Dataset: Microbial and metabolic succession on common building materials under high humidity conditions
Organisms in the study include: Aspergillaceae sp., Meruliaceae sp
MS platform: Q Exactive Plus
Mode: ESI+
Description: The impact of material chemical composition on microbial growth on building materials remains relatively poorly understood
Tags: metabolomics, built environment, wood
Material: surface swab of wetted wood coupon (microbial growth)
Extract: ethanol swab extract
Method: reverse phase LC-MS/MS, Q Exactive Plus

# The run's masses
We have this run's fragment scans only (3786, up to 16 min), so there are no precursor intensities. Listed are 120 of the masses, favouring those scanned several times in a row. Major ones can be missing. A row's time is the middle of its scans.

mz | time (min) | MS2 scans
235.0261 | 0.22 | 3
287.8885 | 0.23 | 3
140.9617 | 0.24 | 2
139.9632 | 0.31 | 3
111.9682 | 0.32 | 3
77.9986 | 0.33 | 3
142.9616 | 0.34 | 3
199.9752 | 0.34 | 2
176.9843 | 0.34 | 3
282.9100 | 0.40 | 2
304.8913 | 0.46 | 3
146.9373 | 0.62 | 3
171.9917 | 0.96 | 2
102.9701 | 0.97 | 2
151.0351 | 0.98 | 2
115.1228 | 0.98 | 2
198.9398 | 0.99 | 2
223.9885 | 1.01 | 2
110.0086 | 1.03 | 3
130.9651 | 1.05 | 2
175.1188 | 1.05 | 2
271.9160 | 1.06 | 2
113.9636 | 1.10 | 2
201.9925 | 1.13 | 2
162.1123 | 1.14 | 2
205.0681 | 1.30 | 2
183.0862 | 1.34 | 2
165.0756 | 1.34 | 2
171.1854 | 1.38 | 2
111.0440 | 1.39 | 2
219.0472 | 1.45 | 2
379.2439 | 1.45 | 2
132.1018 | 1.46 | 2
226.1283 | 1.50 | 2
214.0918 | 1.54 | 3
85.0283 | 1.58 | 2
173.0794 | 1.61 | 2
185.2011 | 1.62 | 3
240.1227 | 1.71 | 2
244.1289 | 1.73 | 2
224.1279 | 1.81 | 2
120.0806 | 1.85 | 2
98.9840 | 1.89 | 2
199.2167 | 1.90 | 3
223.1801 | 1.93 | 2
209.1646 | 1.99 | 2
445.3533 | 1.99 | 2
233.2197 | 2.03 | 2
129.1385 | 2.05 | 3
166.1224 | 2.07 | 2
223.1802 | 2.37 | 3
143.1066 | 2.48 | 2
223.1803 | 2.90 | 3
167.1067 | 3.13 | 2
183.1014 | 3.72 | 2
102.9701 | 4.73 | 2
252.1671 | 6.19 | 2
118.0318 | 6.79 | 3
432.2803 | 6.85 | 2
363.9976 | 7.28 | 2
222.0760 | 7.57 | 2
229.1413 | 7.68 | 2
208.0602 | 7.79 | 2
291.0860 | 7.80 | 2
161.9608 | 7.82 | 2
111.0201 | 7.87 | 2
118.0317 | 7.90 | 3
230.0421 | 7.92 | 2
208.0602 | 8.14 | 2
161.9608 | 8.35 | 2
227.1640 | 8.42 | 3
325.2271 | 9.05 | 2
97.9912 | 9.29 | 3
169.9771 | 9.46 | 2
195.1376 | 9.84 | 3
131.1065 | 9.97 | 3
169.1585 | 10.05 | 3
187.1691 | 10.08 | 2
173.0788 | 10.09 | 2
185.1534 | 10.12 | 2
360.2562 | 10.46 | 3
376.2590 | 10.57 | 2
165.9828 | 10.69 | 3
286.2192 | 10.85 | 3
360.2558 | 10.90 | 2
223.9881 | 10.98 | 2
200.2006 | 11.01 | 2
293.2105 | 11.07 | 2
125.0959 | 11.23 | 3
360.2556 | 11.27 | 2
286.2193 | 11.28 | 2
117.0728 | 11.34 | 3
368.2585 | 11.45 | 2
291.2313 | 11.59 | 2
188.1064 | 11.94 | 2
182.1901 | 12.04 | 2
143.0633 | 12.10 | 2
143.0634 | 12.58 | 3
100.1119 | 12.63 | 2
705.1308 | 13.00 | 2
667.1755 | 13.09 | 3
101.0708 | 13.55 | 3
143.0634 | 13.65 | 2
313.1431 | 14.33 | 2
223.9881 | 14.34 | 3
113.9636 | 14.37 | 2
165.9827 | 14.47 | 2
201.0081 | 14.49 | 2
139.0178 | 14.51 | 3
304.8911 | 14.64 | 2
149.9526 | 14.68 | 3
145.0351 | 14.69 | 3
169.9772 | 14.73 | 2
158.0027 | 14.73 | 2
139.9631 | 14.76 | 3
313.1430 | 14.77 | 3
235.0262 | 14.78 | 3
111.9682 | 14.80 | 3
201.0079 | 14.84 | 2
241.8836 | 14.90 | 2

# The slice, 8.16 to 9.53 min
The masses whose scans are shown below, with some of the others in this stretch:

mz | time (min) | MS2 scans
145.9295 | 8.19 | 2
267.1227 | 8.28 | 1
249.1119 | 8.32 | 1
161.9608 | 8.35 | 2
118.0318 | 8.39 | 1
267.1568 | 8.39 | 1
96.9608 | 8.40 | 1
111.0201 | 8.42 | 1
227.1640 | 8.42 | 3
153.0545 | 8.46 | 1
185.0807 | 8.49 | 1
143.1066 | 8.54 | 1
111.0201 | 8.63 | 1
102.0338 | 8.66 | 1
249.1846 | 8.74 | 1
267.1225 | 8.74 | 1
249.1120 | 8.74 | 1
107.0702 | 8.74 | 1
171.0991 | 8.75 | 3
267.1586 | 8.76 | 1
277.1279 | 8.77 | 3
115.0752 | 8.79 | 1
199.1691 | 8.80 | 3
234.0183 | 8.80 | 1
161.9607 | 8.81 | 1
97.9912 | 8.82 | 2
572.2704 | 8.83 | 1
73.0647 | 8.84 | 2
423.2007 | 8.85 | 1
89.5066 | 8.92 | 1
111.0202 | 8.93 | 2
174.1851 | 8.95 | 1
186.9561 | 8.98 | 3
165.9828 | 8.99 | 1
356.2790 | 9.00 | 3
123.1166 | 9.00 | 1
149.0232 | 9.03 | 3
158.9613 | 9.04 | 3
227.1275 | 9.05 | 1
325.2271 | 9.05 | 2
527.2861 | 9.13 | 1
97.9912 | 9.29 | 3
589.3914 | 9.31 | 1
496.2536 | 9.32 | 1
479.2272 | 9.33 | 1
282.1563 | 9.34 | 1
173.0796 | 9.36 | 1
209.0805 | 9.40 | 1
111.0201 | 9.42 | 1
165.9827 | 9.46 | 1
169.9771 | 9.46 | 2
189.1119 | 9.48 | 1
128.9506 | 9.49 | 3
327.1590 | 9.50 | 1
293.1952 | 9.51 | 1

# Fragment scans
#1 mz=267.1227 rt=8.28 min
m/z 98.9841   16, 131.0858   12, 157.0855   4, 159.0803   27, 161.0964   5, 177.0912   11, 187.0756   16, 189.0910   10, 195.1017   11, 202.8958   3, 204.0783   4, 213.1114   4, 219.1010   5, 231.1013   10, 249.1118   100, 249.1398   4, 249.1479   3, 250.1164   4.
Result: Likely formula C14H18O5 ([M+H]+, ion C14H19O5+).
Peak formulas, by exact mass:
  249.1118: C14H17O4+ loss of H2O
  231.1013: C14H15O3+ loss of 2 H2O
  219.1010: C13H15O3+ loss of CH4O2
  195.1017: C11H15O3+ loss of C3H4O2
  189.0910: C12H13O2+ loss of C2H6O3
  187.0756: C12H11O2+
  177.0912: C11H13O2+ loss of C3H6O3
  161.0964: C11H13O+ loss of C3H6O4
  159.0803: C11H11O+ loss of C3H8O4
  157.0855: C8H13O3+ loss of C6H6O2
  131.0858: C10H11+ loss of C4H8O5

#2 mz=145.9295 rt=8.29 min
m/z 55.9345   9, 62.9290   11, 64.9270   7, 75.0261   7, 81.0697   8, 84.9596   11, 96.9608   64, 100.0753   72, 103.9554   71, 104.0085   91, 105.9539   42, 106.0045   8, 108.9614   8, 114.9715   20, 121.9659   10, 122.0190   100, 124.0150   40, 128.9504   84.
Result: Reads as iron adduct ion (FeC2H2O4+).

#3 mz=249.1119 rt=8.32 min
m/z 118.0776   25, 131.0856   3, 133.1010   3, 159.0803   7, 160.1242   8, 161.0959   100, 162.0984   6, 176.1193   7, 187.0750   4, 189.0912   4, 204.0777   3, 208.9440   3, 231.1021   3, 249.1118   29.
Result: Elutes with scan 1, and the two masses fit one molecule, C14H18O5, as [M+H]+ there and [M+H-H2O]+ here. That would make the ion C14H17O4+.
Peak formulas, by exact mass:
  249.1118: C14H17O4+ (precursor)
  161.0959: C11H13O+ loss of C3H4O3
  159.0803: C11H11O+ loss of C3H6O3
  118.0776: C9H10+•

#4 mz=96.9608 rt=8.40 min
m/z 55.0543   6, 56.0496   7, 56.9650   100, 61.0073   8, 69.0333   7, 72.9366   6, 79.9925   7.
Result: Not annotated.

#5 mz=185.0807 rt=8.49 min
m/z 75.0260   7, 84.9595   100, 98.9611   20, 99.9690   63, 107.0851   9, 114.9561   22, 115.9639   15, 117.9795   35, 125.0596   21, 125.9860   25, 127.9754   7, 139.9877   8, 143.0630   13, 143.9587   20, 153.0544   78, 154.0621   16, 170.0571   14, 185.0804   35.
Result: Likely formula C9H12O4 ([M+H]+, ion C9H13O4+). Some main peaks are unassigned, so the spectrum may be mixed.

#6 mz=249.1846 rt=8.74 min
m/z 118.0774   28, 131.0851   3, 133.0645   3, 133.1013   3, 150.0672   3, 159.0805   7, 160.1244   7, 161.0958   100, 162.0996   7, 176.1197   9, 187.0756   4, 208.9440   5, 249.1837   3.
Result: Likely formula C16H24O2 ([M+H]+, ion C16H25O2+).
Peak formulas, by exact mass:
  249.1837: C16H25O2+ (precursor)
  161.0958: C11H13O+ loss of C5H12O
  118.0774: C9H10+•

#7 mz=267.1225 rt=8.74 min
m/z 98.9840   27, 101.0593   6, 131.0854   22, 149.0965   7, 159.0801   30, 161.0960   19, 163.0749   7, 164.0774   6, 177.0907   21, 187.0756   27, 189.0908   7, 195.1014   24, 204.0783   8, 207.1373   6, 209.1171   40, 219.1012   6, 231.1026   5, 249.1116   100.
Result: Likely formula C14H18O5 ([M+H]+, ion C14H19O5+). A better scan would help confirm this.
Peak formulas, by exact mass:
  249.1116: C14H17O4+ loss of H2O
  219.1012: C13H15O3+ loss of CH4O2
  209.1171: C12H17O3+ loss of C2H2O2
  195.1014: C11H15O3+ loss of C3H4O2
  189.0908: C12H13O2+ loss of C2H6O3
  187.0756: C12H11O2+
  177.0907: C11H13O2+ loss of C3H6O3
  163.0749: C10H11O2+ loss of C4H8O3
  161.0960: C11H13O+ loss of C3H6O4
  159.0801: C11H11O+ loss of C3H8O4
  149.0965: C10H13O+ loss of C4H6O4
  131.0854: C10H11+ loss of C4H8O5
  101.0593: C5H9O2+ loss of C9H10O3

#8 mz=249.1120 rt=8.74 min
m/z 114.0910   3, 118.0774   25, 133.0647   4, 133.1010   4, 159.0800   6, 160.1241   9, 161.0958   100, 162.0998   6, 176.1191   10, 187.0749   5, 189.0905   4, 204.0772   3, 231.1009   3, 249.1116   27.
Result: Appears at about the same time as scan 7, and together they fit one molecule, C14H18O5, as [M+H]+ there and [M+H-H2O]+ here. That would make the ion C14H17O4+.
Peak formulas, by exact mass:
  249.1116: C14H17O4+ (precursor)
  187.0749: C12H11O2+ loss of C2H6O2
  161.0958: C11H13O+ loss of C3H4O3
  159.0800: C11H11O+ loss of C3H6O3
  133.1010: C10H13+ loss of C4H4O4
  118.0774: C9H10+•

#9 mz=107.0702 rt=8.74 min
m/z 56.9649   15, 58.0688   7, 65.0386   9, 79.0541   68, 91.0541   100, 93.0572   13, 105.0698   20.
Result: The ion is C4H11O3+. A better scan would help confirm this. Some main peaks are unassigned, so the spectrum may be mixed.

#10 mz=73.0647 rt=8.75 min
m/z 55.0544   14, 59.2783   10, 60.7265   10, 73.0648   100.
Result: The ion is C4H9O+. A better scan would help confirm this.

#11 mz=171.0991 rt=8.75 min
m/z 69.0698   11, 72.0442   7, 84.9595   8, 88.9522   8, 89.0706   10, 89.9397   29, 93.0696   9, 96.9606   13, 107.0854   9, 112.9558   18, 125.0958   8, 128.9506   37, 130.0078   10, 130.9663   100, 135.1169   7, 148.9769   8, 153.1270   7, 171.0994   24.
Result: The ion is C7H16NaO3+. This ion alone may not settle the call. Some main peaks are unassigned, so the spectrum may be mixed.

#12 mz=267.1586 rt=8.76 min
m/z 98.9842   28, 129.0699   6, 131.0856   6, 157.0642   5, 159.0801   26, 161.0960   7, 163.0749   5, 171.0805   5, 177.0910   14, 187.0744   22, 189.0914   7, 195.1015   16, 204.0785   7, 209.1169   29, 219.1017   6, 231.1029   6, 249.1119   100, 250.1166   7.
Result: The ion is C15H23O4+. A better scan would help confirm this. Some main peaks are unassigned, so the spectrum may be mixed.

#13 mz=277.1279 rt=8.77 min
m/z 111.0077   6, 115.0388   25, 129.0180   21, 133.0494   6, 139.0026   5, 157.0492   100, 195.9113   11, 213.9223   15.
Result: [M+H]+ of C12H20O7; best candidate, uncertain: Triethyl citrate, CCOC(=O)CC(O)(CC(=O)OCC)C(=O)OCC. Class: Carboxylic acids and derivatives.
Ranked candidates for C12H20O7 [M+H]+:
  Triethyl citrate, CCOC(=O)CC(O)(CC(=O)OCC)C(=O)OCC (0.62)
  triethyl 1-hydroxypropane-1,2,3-tricarboxylate, CCOC(=O)CC(C(=O)OCC)C(O)C(=O)OCC (0.03)
  2,5-diethoxy-3-ethoxycarbonyl-5-oxopentanoic acid, CCOC(=O)CC(C(=O)OCC)C(OCC)C(=O)O (0.03)
  none of these (0.32)
Peak formulas, by exact mass:
  157.0492: C7H9O4+ loss of C5H12O3
  133.0494: C5H9O4+ loss of C7H12O3
  129.0180: C5H5O4+ loss of C7H16O3
  115.0388: C5H7O3+ loss of C7H14O4
  111.0077: C5H3O3+

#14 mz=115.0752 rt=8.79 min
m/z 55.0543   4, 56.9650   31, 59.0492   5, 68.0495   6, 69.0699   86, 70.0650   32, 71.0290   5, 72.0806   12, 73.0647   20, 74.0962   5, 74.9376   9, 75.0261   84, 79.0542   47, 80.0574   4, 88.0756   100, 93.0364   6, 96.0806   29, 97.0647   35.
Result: Precursor loses H2O to 97.0647, 2 H2O to 79.0542, C2H2O to 73.0647, CH2O2 to 69.0699. By mass alone: 97.0647 C6H9O+, 73.0647 C4H9O+, 70.0650 C4H8N+, 69.0699 C5H9+, 68.0495 C4H6N+, 59.0492 C3H7O+.

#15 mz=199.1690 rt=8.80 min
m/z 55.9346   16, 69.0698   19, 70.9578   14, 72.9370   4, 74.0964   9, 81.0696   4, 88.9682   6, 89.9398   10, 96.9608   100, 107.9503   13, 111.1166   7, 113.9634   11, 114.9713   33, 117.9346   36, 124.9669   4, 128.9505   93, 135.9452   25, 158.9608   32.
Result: Best ion formula, uncertain: C12H23O2+. Some main peaks are unassigned, so the spectrum may be mixed.

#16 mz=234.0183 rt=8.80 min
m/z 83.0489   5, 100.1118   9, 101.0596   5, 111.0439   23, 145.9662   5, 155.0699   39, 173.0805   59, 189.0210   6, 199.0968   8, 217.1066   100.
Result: By mass alone: 83.0489 C5H7O+.

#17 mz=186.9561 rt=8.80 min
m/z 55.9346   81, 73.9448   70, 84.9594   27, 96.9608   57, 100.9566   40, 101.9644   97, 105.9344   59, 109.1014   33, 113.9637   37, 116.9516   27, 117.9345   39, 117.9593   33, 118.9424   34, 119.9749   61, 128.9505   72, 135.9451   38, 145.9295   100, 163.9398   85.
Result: Likely inorganic or metal-containing ion.

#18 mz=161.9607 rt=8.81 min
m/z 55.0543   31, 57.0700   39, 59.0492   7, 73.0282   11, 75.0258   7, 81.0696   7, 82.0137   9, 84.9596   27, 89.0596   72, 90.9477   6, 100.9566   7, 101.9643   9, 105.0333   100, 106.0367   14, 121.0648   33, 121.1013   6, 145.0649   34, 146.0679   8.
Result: Not annotated.

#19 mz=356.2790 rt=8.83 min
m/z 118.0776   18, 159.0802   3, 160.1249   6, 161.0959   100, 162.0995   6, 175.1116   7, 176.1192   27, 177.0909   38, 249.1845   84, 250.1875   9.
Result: [M+NH4]+ of C20H34O4; best candidate, uncertain: 1,4-bis(2-tert-butylperoxypropan-2-yl)benzene, CC(C)(C)OOC(C)(C)c1ccc(C(C)(C)OOC(C)(C)C)cc1.
Ranked candidates for C20H34O4 [M+NH4]+:
  1,4-bis(2-tert-butylperoxypropan-2-yl)benzene, CC(C)(C)OOC(C)(C)c1ccc(C(C)(C)OOC(C)(C)C)cc1 (0.57)
  none of these (0.43)
Peak formulas, by exact mass:
  177.0909: C11H13O2+
  176.1192: C12H16O+•
  175.1116: C12H15O+
  161.0959: C11H13O+
  118.0776: C9H10+•

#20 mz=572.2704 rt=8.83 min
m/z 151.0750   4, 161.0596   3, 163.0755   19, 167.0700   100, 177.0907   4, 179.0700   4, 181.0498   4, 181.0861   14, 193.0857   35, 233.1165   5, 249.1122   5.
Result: Tentatively Ssioriside, COc1cc(CC(CO)C(COC2OCC(O)C(O)C2O)Cc2cc(OC)c(O)c(OC)c2)cc(OC)c1O or a related isomer (C27H38O12, [M+NH4]+). Class: Lignan glycosides.
Peak formulas, by exact mass:
  249.1122: C14H17O4+
  233.1165: C14H17O3+
  193.0857: C11H13O3+
  181.0861: C10H13O3+
  181.0498: C9H9O4+
  179.0700: C10H11O3+
  177.0907: C11H13O2+
  167.0700: C9H11O3+
  163.0755: C10H11O2+
  151.0750: C9H11O2+

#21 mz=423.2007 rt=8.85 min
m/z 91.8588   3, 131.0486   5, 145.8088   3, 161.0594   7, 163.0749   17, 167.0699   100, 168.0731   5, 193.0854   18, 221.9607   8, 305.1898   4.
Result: [M+H]+ of C22H30O8; best candidate, uncertain: 5,5'-Dimethoxysecoisolariciresinol, COc1cc(CC(CO)C(CO)Cc2cc(OC)c(O)c(OC)c2)cc(OC)c1O.
Ranked candidates for C22H30O8 [M+H]+:
  5,5'-Dimethoxysecoisolariciresinol, COc1cc(CC(CO)C(CO)Cc2cc(OC)c(O)c(OC)c2)cc(OC)c1O (0.52)
  COc1cc(CC(O)C(O)CC(O)CCc2cc(OC)c(O)c(OC)c2)ccc1O (0.04)
  none of these (0.44)
Peak formulas, by exact mass:
  193.0854: C11H13O3+
  167.0699: C9H11O3+
  163.0749: C10H11O2+
  161.0594: C10H9O2+
  131.0486: C9H7O+

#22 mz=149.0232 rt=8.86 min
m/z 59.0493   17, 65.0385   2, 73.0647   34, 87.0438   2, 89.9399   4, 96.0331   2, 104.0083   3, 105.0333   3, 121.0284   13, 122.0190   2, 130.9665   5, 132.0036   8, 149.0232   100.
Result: The ion is C8H5O3+. A better scan would help confirm this.

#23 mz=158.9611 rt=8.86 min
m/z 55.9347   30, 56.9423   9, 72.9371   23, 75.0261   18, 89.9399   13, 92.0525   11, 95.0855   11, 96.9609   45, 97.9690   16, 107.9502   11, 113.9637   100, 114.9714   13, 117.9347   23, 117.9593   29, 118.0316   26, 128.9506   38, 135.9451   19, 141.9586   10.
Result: Likely inorganic or metal-containing ion.

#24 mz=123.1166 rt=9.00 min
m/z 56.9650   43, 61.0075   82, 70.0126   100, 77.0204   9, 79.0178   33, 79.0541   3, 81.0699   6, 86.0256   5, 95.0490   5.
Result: Best ion formula, uncertain: C9H15+. Possibly formed in the source. Some main peaks are unassigned, so the spectrum may be mixed.

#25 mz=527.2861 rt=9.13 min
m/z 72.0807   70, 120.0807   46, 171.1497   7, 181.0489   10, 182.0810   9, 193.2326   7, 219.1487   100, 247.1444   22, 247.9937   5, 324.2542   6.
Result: Tentatively Val-Phe-Val-Tyr, CC(C)C(N)C(=O)NC(Cc1ccccc1)C(=O)NC(C(=O)NC(Cc1ccc(O)cc1)C(=O)O)C(C)C or a related isomer (C28H38N4O6, [M+H]+).
Peak formulas, by exact mass:
  324.2542: C19H34NO3+
  247.1444: C14H19N2O2+
  219.1487: C13H19N2O+
  182.0810: C9H12NO3+
  181.0489: C9H9O4+
  171.1497: C9H19N2O+
  120.0807: C8H10N+
  72.0807: C4H10N+

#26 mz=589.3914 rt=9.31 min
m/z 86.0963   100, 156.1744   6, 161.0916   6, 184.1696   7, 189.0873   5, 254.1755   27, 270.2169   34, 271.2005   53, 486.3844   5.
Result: Likely formula C27H52N6O8 ([M+H]+, ion C27H53N6O8+).
Peak formulas, by exact mass:
  271.2005: C14H27N2O3+
  270.2169: C14H28N3O2+
  254.1755: C14H24NO3+
  184.1696: C11H22NO+
  161.0916: C6H13N2O3+
  156.1744: C10H22N+
  86.0963: C5H12N+

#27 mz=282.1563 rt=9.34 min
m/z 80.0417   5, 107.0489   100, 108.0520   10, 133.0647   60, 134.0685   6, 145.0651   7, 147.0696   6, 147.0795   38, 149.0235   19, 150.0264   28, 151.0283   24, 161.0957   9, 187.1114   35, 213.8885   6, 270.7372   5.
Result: By mass alone: 107.0489 C7H7O+.

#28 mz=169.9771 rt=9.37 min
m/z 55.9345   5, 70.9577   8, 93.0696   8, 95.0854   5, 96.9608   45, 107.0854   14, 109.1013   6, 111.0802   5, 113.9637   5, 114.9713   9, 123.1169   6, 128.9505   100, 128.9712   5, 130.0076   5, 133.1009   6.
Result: Reads as iron adduct ion (FeC4H6N2O2+).

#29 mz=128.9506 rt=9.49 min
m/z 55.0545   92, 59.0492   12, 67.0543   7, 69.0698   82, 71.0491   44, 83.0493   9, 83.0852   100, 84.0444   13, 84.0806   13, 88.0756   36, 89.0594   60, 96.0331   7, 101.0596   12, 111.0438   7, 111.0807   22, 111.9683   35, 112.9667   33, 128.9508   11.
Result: No confident match or formula.

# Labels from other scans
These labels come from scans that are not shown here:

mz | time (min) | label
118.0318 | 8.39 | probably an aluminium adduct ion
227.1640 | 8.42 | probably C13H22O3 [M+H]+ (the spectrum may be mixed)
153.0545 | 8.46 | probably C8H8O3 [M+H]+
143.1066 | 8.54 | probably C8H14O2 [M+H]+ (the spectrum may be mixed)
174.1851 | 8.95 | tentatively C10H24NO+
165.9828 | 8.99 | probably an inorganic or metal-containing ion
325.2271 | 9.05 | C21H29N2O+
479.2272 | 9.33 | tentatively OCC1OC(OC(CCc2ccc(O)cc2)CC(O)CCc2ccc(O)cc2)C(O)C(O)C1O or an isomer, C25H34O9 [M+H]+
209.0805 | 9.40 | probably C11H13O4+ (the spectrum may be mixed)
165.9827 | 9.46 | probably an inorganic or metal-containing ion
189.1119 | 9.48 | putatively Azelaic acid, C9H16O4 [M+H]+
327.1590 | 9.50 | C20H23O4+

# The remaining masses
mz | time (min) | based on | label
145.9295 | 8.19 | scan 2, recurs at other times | probably an iron adduct ion (perhaps background, or a peak's tail)
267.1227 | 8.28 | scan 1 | probably C14H18O5 [M+H]+
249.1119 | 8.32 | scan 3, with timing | probably [M+H-H2O]+ of the molecule that gives 267.1227 (C14H18O5)
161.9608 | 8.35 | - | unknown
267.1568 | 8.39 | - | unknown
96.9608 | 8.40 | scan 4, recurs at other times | unknown (perhaps background, or a peak's tail)
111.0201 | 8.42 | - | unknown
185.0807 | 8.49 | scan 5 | probably C9H12O4 [M+H]+ (the spectrum may be mixed)
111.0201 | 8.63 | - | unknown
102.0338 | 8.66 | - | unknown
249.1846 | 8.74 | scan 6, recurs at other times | probably C16H24O2 [M+H]+ (perhaps background, or a peak's tail)
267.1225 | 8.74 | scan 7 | probably C14H18O5 [M+H]+
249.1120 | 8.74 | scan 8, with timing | probably [M+H-H2O]+ of the molecule that gives 267.1225 (C14H18O5)
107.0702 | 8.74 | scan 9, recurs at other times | probably C4H11O3+ (the spectrum may be mixed) (perhaps background, or a peak's tail)
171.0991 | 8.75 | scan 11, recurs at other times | probably C7H16NaO3+ (the spectrum may be mixed) (perhaps background, or a peak's tail)
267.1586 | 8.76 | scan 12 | probably C15H23O4+ (the spectrum may be mixed)
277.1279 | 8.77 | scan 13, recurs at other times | tentatively Triethyl citrate, C12H20O7 [M+H]+, usually a lab contaminant (perhaps background, or a peak's tail)
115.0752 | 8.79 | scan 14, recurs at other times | unknown (perhaps background, or a peak's tail)
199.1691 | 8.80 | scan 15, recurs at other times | tentatively C12H23O2+ (the spectrum may be mixed) (perhaps background, or a peak's tail)
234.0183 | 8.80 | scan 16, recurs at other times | unknown (perhaps background, or a peak's tail)
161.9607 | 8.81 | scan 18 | unknown
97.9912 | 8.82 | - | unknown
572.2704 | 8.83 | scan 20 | tentatively Ssioriside or an isomer, C27H38O12 [M+NH4]+
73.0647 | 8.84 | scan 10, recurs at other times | probably C4H9O+ (perhaps background, or a peak's tail)
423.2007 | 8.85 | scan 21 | tentatively 5,5'-Dimethoxysecoisolariciresinol, C22H30O8 [M+H]+
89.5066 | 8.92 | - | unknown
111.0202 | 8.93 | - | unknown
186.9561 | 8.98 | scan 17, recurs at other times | probably an inorganic or metal-containing ion (perhaps background, or a peak's tail)
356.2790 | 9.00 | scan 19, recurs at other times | tentatively 1,4-bis(2-tert-butylperoxypropan-2-yl)benzene, C20H34O4 [M+NH4]+, usually a lab contaminant (perhaps background, or a peak's tail)
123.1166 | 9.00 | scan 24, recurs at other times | tentatively C9H15+ (the spectrum may be mixed) (perhaps background, or a peak's tail)
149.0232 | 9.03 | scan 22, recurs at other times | probably C8H5O3+ (perhaps background, or a peak's tail)
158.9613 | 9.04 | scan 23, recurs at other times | probably an inorganic or metal-containing ion (perhaps background, or a peak's tail)
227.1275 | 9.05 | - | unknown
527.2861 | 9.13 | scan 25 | tentatively Val-Phe-Val-Tyr or an isomer, C28H38N4O6 [M+H]+
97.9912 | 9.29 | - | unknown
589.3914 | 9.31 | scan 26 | probably C27H52N6O8 [M+H]+
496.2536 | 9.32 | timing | probably [M+NH4]+ of the molecule that gives 479.2272 (C25H34O9)
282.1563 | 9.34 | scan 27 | unknown
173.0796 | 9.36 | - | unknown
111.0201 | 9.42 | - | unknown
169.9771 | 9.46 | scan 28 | probably an iron adduct ion
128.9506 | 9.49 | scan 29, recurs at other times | unknown (perhaps background, or a peak's tail)
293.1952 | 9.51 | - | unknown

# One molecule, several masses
- At 8.28 min, 2 masses probably come from one molecule, C14H18O5: 267.1227 [M+H]+ and 249.1119 [M+H-H2O]+.
- At 8.74 min, 2 masses probably come from one molecule, C14H18O5: 267.1225 [M+H]+ and 249.1120 [M+H-H2O]+.
- At 9.33 min, 2 masses probably come from one molecule, tentatively OCC1OC(OC(CCc2ccc(O)cc2)CC(O)CCc2ccc(O)cc2)C(O)C(O)C1O or an isomer (C25H34O9): 479.2272 [M+H]+ and 496.2536 [M+NH4]+.